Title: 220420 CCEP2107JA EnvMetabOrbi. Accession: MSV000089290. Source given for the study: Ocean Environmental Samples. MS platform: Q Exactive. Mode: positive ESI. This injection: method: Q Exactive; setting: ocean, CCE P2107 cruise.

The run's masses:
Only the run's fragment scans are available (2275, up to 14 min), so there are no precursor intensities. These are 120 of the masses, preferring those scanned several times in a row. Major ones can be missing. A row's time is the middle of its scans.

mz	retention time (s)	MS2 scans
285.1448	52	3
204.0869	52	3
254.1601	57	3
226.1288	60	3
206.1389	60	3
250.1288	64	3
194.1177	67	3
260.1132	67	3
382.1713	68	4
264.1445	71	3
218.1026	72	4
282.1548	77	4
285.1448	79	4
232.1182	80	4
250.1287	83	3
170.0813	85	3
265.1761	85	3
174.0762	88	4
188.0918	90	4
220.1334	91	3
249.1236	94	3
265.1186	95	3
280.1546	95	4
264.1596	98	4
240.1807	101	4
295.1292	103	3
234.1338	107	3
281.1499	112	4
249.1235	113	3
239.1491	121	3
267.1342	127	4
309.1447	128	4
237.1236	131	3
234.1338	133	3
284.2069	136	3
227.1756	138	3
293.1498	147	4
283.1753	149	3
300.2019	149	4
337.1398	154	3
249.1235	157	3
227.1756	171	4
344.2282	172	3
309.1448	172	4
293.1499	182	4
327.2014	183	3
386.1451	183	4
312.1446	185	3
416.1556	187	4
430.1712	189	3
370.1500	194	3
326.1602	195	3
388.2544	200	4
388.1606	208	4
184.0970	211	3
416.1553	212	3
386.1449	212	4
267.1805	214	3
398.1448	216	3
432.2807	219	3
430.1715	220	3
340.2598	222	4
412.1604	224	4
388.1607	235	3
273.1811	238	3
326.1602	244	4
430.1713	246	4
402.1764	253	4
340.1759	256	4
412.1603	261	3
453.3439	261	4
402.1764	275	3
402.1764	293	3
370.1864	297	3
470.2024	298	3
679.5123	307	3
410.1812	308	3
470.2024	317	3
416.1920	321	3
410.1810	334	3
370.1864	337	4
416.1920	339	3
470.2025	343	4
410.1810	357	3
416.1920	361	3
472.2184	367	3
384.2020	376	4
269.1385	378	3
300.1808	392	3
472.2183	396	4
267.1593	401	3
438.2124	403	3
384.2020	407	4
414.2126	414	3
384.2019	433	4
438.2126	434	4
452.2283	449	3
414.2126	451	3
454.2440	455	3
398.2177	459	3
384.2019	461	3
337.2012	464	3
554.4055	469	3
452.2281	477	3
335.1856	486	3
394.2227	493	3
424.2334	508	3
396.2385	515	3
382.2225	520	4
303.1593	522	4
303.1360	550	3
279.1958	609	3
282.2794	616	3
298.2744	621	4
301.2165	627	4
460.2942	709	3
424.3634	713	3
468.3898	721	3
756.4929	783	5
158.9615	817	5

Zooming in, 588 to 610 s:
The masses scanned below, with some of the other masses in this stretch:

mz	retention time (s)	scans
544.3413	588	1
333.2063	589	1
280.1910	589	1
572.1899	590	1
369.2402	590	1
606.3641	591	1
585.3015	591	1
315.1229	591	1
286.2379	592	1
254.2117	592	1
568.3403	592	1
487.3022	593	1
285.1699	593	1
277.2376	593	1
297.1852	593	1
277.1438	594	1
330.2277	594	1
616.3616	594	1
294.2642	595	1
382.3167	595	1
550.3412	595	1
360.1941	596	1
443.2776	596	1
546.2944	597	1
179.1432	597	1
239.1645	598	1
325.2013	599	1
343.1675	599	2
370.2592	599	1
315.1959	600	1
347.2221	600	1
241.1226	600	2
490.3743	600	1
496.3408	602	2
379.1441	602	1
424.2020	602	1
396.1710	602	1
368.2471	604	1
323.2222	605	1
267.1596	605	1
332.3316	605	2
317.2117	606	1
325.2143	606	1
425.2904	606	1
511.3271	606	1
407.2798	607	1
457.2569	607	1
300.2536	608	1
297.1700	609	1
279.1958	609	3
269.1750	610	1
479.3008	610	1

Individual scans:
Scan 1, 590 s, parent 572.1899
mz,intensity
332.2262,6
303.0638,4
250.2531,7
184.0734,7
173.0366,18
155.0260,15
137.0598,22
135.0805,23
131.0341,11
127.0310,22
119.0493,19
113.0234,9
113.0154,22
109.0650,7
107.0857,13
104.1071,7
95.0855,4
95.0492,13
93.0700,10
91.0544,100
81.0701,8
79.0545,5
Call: Tentative formulas, best first: C25H35NO12P+, score 0.28. Small ions: 137.0598 C8H9O2+, 135.0805 C9H11O+, 131.0341 C5H7O4+, 113.0234 C5H5O3+, 109.0650 C7H9O+, 107.0857 C8H11+, 104.1071 C5H14NO+, 95.0492 C6H7O+, 93.0700 C7H9+, 91.0544 C7H7+, 81.0701 C6H9+. Possible markers: 91.0544 (benzyl or tropylium).

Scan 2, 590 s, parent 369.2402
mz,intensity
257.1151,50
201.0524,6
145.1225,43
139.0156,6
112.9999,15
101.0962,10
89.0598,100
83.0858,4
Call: Tentative formulas, best first: C17H38O6P+, score 0.65; C22H34NaO3+, score 0.30. The first would be C17H37O6P as [M+H]+. Assuming C17H38O6P+: assigned ions: 257.1151 C9H22O6P+, 201.0524 C5H14O6P+, 145.1225 C8H17O2+, 139.0156 C3H8O4P+, 112.9999 CH6O4P+, 101.0962 C6H13O+, 89.0598 C4H9O2+.

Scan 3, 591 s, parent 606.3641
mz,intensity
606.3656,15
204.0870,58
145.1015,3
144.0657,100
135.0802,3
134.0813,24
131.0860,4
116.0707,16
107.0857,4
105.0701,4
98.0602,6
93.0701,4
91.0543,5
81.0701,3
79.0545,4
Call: Tentative formulas, best first: C33H52NO9+, score 0.81. Assuming C33H52NO9+: assigned ions: 204.0870 C8H14NO5+, 107.0857 C8H11+, 91.0543 C7H7+.

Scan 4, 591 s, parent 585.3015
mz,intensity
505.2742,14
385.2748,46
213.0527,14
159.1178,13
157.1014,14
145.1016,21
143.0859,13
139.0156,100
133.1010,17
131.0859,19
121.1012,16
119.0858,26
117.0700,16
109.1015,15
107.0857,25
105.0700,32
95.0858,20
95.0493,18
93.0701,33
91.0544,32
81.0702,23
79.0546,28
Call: Small ions: 157.1014 C12H13+, 145.1016 C11H13+, 143.0859 C11H11+, 133.1010 C10H13+, 131.0859 C10H11+, 121.1012 C9H13+, 119.0858 C9H11+, 117.0700 C9H9+, 109.1015 C8H13+, 107.0857 C8H11+, 105.0700 C8H9+, 95.0858 C7H11+, 95.0493 C6H7O+, 93.0701 C7H9+, 91.0544 C7H7+, 81.0702 C6H9+, 79.0546 C6H7+. Possible markers: 91.0544 (benzyl or tropylium).

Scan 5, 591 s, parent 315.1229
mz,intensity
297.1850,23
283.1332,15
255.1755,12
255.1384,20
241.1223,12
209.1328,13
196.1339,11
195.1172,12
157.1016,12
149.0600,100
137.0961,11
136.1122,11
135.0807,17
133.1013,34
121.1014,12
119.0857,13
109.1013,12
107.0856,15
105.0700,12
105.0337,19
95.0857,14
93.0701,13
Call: [M+H]+ of C18H18O5; probably Diethylene glycol dibenzoate, O=C(OCCOCCOC(=O)c1ccccc1)c1ccccc1 or a near isomer.
Peak formulas, by exact mass:
  m/z 241.1223 C16H17O2+ (loss of C2H2O3)
  m/z 209.1328 C16H17+
  m/z 195.1172 C15H15+
  m/z 157.1016 C12H13+
  m/z 149.0600 C9H9O2+
  m/z 137.0961 C9H13O+
  m/z 135.0807 C9H11O+
  m/z 133.1013 C10H13+
  m/z 121.1014 C9H13+
  m/z 119.0857 C9H11+
  m/z 109.1013 C8H13+
  m/z 107.0856 C8H11+
  m/z 105.0700 C8H9+
  m/z 105.0337 C7H5O+
  m/z 95.0857 C7H11+
  m/z 93.0701 C7H9+
Chance of each structure for C18H18O5 [M+H]+:
  0.29 Diethylene glycol dibenzoate, O=C(OCCOCCOC(=O)c1ccccc1)c1ccccc1
  0.71 something else

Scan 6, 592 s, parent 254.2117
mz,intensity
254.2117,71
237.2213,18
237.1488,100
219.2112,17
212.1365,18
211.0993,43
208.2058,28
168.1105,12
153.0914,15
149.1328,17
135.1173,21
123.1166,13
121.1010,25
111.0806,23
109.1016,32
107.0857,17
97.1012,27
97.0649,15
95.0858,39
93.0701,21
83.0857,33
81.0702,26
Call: Ion formula C15H28NO2+; adduct and structure open.
Peak formulas, by exact mass:
  m/z 254.2117 C15H28NO2+ precursor
  m/z 208.2058 C14H26N+ (loss of CH2O2)
  m/z 153.0914 C9H13O2+
  m/z 149.1328 C11H17+
  m/z 135.1173 C10H15+
  m/z 123.1166 C9H15+
  m/z 121.1010 C9H13+
  m/z 111.0806 C7H11O+
  m/z 109.1016 C8H13+
  m/z 107.0857 C8H11+
  m/z 97.1012 C7H13+
  m/z 97.0649 C6H9O+
  m/z 95.0858 C7H11+
  m/z 93.0701 C7H9+
  m/z 83.0857 C6H11+
  m/z 81.0702 C6H9+

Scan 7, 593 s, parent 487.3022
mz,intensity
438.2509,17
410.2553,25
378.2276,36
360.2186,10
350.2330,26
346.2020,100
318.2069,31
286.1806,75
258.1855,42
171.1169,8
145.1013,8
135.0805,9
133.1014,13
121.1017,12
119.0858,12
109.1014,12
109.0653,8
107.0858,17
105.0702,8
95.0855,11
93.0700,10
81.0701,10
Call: Small ions: 171.1169 C13H15+, 145.1013 C11H13+, 135.0805 C9H11O+, 133.1014 C10H13+, 121.1017 C9H13+, 119.0858 C9H11+, 109.1014 C8H13+, 109.0653 C7H9O+, 107.0858 C8H11+, 105.0702 C8H9+, 95.0855 C7H11+, 93.0700 C7H9+, 81.0701 C6H9+.

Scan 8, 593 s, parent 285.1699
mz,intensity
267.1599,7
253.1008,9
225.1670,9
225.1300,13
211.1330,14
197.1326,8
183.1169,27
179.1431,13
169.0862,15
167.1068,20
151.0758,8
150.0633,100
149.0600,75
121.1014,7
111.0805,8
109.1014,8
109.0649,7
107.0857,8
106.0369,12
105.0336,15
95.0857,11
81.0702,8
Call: C15H25O5+; most likely C15H24O5 as [M+H]+. No structure assigned.
Peak formulas, by exact mass:
  m/z 267.1599 C15H23O4+ (loss of H2O)
  m/z 211.1330 C12H19O3+ (loss of C3H6O2)
  m/z 183.1169 C14H15+
  m/z 179.1431 C12H19O+
  m/z 169.0862 C9H13O3+
  m/z 167.1068 C10H15O2+
  m/z 151.0758 C9H11O2+
  m/z 149.0600 C9H9O2+
  m/z 121.1014 C9H13+
  m/z 111.0805 C7H11O+
  m/z 109.1014 C8H13+
  m/z 109.0649 C7H9O+
  m/z 107.0857 C8H11+
  m/z 105.0336 C7H5O+
  m/z 95.0857 C7H11+
  m/z 81.0702 C6H9+

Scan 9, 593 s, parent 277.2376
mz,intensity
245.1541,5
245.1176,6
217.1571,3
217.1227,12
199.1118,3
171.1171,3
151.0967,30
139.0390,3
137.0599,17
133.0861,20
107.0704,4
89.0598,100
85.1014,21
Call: Likely 2-[2-(2-nonoxyethoxy)ethoxy]ethanol, CCCCCCCCCOCCOCCOCCO (C15H32O4, [M+H]+).
Peak formulas, by exact mass:
  m/z 151.0967 C6H15O4+
  m/z 107.0704 C4H11O3+
  m/z 85.1014 C6H13+
Chance of each structure for C15H32O4 [M+H]+:
  0.70 2-[2-(2-nonoxyethoxy)ethoxy]ethanol, CCCCCCCCCOCCOCCOCCO
  0.03 2-[2-[2-(2-methyloctoxy)ethoxy]ethoxy]ethanol, CCCCCCC(C)COCCOCCOCCO
  0.27 something else

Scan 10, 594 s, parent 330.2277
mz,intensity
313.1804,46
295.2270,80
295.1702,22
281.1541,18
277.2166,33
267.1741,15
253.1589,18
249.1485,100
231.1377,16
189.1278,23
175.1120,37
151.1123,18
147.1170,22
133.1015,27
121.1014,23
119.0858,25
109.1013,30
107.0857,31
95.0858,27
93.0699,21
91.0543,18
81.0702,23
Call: Small ions: 151.1123 C10H15O+, 121.1014 C9H13+, 119.0858 C9H11+, 109.1013 C8H13+, 107.0857 C8H11+, 95.0858 C7H11+, 93.0699 C7H9+, 91.0543 C7H7+, 81.0702 C6H9+. Possible markers: 91.0543 (benzyl or tropylium).

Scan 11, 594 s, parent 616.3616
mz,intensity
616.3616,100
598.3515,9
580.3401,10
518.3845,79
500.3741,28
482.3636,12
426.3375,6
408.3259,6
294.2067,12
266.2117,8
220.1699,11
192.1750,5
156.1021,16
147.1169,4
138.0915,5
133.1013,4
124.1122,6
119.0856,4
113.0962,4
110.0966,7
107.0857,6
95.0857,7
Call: Tentative formulas, best first: C33H55KNO7+, score 0.23. Precursor loses H2O to 598.3515, 2 H2O to 580.3401, H3PO4 to 518.3845. Small ions: 156.1021 C8H14NO2+, 147.1169 C11H15+, 138.0915 C8H12NO+, 133.1013 C10H13+, 124.1122 C8H14N+, 119.0856 C9H11+, 113.0962 C7H13O+, 110.0966 C7H12N+, 107.0857 C8H11+, 95.0857 C7H11+.

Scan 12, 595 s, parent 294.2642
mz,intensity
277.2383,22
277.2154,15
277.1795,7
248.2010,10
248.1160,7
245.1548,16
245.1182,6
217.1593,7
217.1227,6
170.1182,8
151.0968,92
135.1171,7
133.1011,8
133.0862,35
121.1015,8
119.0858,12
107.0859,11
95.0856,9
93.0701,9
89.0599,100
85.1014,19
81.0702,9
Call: Comes out with scan 9, and the two masses fit one molecule, C15H32O4, as [M+H]+ there and [M+NH4]+ here. Tentatively 2-[2-(2-nonoxyethoxy)ethoxy]ethanol, CCCCCCCCCOCCOCCOCCO or a related isomer (C15H32O4, [M+NH4]+).
Peak formulas, by exact mass:
  m/z 277.2383 C15H33O4+ (loss of NH3)
  m/z 151.0968 C6H15O4+
  m/z 135.1171 C10H15+
  m/z 133.1011 C10H13+
  m/z 121.1015 C9H13+
  m/z 119.0858 C9H11+
  m/z 107.0859 C8H11+
  m/z 95.0856 C7H11+
  m/z 93.0701 C7H9+
  m/z 85.1014 C6H13+
  m/z 81.0702 C6H9+
Chance of each structure for C15H32O4 [M+NH4]+:
  0.45 2-[2-(2-nonoxyethoxy)ethoxy]ethanol, CCCCCCCCCOCCOCCOCCO
  0.04 2-[2-[2-(7-methyloctoxy)ethoxy]ethoxy]ethanol, CC(C)CCCCCCOCCOCCOCCO
  0.51 something else

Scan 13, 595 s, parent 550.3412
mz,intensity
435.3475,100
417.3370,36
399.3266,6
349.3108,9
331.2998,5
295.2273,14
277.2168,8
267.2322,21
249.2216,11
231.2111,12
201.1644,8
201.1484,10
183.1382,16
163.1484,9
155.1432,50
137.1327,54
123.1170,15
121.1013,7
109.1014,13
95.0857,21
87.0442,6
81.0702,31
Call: C27H52NO8S+; most likely C27H48O8S as [M+NH4]+. No structure assigned.
Peak formulas, by exact mass:
  m/z 349.3108 C23H41O2+
  m/z 331.2998 C23H39O+
  m/z 295.2273 C18H31O3+
  m/z 277.2168 C18H29O2+
  m/z 267.2322 C17H31O2+
  m/z 249.2216 C17H29O+
  m/z 231.2111 C17H27+
  m/z 201.1644 C15H21+
  m/z 201.1484 C11H21O3+
  m/z 183.1382 C11H19O2+
  m/z 163.1484 C12H19+
  m/z 155.1432 C10H19O+
  m/z 137.1327 C10H17+
  m/z 123.1170 C9H15+
  m/z 121.1013 C9H13+
  m/z 109.1014 C8H13+
  m/z 95.0857 C7H11+
  m/z 87.0442 C4H7O2+
  m/z 81.0702 C6H9+

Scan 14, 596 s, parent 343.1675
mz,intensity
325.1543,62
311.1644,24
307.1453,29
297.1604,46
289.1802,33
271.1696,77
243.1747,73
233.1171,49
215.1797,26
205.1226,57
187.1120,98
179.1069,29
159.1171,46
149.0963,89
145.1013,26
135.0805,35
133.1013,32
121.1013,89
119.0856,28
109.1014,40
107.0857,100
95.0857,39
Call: Best ion formula, uncertain: C18H28ClO4+. This ion alone may not settle the call.
Peak formulas, by exact mass:
  m/z 289.1802 C18H25O3+
  m/z 271.1696 C18H23O2+
  m/z 243.1747 C17H23O+
  m/z 215.1797 C16H23+
  m/z 205.1226 C13H17O2+
  m/z 187.1120 C13H15O+
  m/z 179.1069 C11H15O2+
  m/z 159.1171 C12H15+
  m/z 149.0963 C10H13O+
  m/z 145.1013 C11H13+
  m/z 135.0805 C9H11O+
  m/z 133.1013 C10H13+
  m/z 121.1013 C9H13+
  m/z 119.0856 C9H11+
  m/z 109.1014 C8H13+
  m/z 107.0857 C8H11+
  m/z 95.0857 C7H11+

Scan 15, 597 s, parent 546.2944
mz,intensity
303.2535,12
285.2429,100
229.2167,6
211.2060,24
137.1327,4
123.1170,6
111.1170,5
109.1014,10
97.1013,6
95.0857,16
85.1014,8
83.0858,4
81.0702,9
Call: Tentatively the lipid SQMG 14:0 (C23H44O11S, [M+NH4]+).
Peak formulas, by exact mass:
  m/z 303.2535 C17H35O4+
  m/z 285.2429 C17H33O3+
  m/z 229.2167 C14H29O2+
  m/z 211.2060 C14H27O+
  m/z 137.1327 C10H17+
  m/z 123.1170 C9H15+
  m/z 111.1170 C8H15+
  m/z 109.1014 C8H13+
  m/z 97.1013 C7H13+
  m/z 95.0857 C7H11+
  m/z 85.1014 C6H13+
  m/z 81.0702 C6H9+

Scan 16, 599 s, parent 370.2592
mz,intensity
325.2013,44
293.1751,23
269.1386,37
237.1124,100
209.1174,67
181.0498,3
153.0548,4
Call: Best ion formula, uncertain: C20H36NO5+.
Peak formulas, by exact mass:
  m/z 325.2013 C18H29O5+ (loss of C2H7N)
  m/z 293.1751 C17H25O4+
  m/z 269.1386 C14H21O5+
  m/z 209.1174 C12H17O3+

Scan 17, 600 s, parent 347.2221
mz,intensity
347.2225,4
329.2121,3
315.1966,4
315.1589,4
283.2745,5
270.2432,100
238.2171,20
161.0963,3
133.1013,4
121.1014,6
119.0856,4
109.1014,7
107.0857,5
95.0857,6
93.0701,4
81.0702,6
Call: C21H31O4+; most likely C21H30O4 as [M+H]+. No structure assigned. Much of the strong signal is not assigned to this ion.

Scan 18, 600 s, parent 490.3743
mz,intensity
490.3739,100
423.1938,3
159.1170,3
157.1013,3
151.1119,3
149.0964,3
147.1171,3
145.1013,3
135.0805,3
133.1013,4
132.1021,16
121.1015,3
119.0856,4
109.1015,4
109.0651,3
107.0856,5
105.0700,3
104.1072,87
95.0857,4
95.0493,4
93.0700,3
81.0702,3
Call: Tentatively LDGCC 16:0, CCCCCCCCCCCCCCCC(=O)OCC(O)COC(OCC[N+](C)(C)C)C(=O)[O-] or a related isomer (C26H51NO7, [M+H]+).
Peak formulas, by exact mass:
  m/z 490.3739 C26H52NO7+ precursor
  m/z 133.1013 C10H13+
  m/z 132.1021 C6H14NO2+
  m/z 119.0856 C9H11+
  m/z 109.1015 C8H13+
  m/z 107.0856 C8H11+
  m/z 104.1072 C5H14NO+
  m/z 95.0857 C7H11+
  m/z 95.0493 C6H7O+

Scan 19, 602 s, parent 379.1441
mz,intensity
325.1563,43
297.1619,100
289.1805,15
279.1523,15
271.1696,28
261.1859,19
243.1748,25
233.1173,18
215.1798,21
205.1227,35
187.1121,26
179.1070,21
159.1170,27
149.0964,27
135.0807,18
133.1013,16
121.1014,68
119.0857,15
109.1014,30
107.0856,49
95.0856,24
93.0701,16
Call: Best ion formula, uncertain: C18H29Cl2O4+.
Peak formulas, by exact mass:
  m/z 325.1563 C18H26ClO3+
  m/z 297.1619 C17H26ClO2+ (loss of CH3ClO2)
  m/z 279.1523 C17H24ClO+
  m/z 261.1859 C17H25O2+
  m/z 243.1748 C17H23O+
  m/z 215.1798 C16H23+
  m/z 205.1227 C13H17O2+
  m/z 187.1121 C13H15O+
  m/z 179.1070 C11H15O2+
  m/z 159.1170 C12H15+
  m/z 149.0964 C10H13O+
  m/z 135.0807 C9H11O+
  m/z 133.1013 C10H13+
  m/z 121.1014 C9H13+
  m/z 119.0857 C9H11+
  m/z 109.1014 C8H13+
  m/z 107.0856 C8H11+
  m/z 95.0856 C7H11+
  m/z 93.0701 C7H9+

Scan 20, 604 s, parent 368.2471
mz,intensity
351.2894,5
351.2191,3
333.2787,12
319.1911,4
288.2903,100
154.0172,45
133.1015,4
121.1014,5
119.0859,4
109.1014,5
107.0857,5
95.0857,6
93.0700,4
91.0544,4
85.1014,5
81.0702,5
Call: C17H38NO5S+; most likely C17H37NO5S as [M+H]+. No structure assigned.
Peak formulas, by exact mass:
  m/z 288.2903 C17H38NO2+ (loss of SO3)
  m/z 154.0172 C3H8NO4S+
  m/z 121.1014 C9H13+
  m/z 109.1014 C8H13+
  m/z 107.0857 C8H11+
  m/z 95.0857 C7H11+
  m/z 91.0544 C7H7+
  m/z 85.1014 C6H13+
  m/z 81.0702 C6H9+

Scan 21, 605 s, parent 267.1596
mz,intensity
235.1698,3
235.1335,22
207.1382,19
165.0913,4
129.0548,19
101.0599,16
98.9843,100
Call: C15H23O4+; most likely C15H22O4 as [M+H]+. No structure assigned. Much of the strong signal is not assigned to this ion.

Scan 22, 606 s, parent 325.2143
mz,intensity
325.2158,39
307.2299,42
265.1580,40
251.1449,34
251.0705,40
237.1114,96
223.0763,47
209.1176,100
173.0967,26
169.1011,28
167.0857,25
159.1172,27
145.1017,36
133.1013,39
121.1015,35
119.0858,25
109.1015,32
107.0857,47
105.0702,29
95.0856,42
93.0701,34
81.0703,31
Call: Small ions: 169.1011 C13H13+, 159.1172 C12H15+, 145.1017 C11H13+, 133.1013 C10H13+, 121.1015 C9H13+, 119.0858 C9H11+, 109.1015 C8H13+, 107.0857 C8H11+, 105.0702 C8H9+, 95.0856 C7H11+, 93.0701 C7H9+, 81.0703 C6H9+.

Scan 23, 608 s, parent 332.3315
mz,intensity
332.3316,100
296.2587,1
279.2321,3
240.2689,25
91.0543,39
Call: Benzyl-dimethyl-tetradecylammonium, CCCCCCCCCCCCCC[N+](C)(C)Cc1ccccc1 or a close isomer (C23H42N, [M]+). Class: Benzene and substituted derivatives.
Peak formulas, by exact mass:
  m/z 332.3316 C23H42N+ precursor
  m/z 240.2689 C16H34N+ (loss of C7H8)
  m/z 91.0543 C7H7+

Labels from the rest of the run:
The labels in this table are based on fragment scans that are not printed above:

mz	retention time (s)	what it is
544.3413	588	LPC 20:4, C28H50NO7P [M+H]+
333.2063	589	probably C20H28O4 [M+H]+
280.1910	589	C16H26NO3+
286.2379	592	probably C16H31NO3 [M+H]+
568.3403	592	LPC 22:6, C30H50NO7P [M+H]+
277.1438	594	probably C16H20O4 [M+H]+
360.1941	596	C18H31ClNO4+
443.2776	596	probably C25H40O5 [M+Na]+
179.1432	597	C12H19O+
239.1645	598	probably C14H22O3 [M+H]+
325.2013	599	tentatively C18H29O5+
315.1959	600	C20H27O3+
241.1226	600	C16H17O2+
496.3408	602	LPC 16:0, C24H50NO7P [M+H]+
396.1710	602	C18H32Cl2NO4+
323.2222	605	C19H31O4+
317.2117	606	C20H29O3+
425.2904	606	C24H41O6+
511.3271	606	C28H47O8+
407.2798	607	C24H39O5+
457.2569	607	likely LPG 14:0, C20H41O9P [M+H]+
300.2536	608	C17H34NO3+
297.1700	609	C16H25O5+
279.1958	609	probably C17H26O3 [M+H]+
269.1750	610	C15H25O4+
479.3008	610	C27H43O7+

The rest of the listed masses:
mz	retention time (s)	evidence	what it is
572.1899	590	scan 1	unlabelled
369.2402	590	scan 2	unlabelled
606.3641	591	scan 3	unlabelled
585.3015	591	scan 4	unlabelled
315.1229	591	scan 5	likely Diethylene glycol dibenzoate or an isomer, C18H18O5 [M+H]+, usually a lab contaminant
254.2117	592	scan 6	C15H28NO2+
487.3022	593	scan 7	unlabelled
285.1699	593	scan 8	probably C15H24O5 [M+H]+
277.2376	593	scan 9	likely 2-[2-(2-nonoxyethoxy)ethoxy]ethanol, C15H32O4 [M+H]+, usually a lab contaminant
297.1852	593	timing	probably [M+H-2H2O]+ of the molecule that gives 333.2063 (C20H28O4)
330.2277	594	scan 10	unlabelled
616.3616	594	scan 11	unlabelled
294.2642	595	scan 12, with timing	probably [M+NH4]+ of the molecule that gives 277.2376 (likely 2-[2-(2-nonoxyethoxy)ethoxy]ethanol), usually a lab contaminant
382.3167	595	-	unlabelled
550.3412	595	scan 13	probably C27H48O8S [M+NH4]+
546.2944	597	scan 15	tentatively SQMG 14:0, C23H44O11S [M+NH4]+
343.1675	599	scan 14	tentatively C18H28ClO4+
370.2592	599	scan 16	tentatively C20H36NO5+
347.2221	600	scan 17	probably C21H30O4 [M+H]+ (the spectrum may be mixed)
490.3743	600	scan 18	tentatively LDGCC 16:0 or an isomer, C26H51NO7 [M+H]+
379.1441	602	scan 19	tentatively C18H29Cl2O4+
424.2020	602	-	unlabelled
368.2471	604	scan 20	probably C17H37NO5S [M+H]+
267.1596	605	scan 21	probably C15H22O4 [M+H]+ (the spectrum may be mixed)
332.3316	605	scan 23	Benzyl-dimethyl-tetradecylammonium or an isomer, C23H42N [M]+, usually a lab contaminant
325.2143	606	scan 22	unlabelled

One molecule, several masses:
- At 589 s, 2 masses probably come from one molecule, C20H28O4: 333.2063 [M+H]+ and 297.1852 [M+H-2H2O]+.
- At 593 s, 2 masses probably come from one molecule, likely 2-[2-(2-nonoxyethoxy)ethoxy]ethanol (C15H32O4), usually a lab contaminant: 277.2376 [M+H]+ and 294.2642 [M+NH4]+.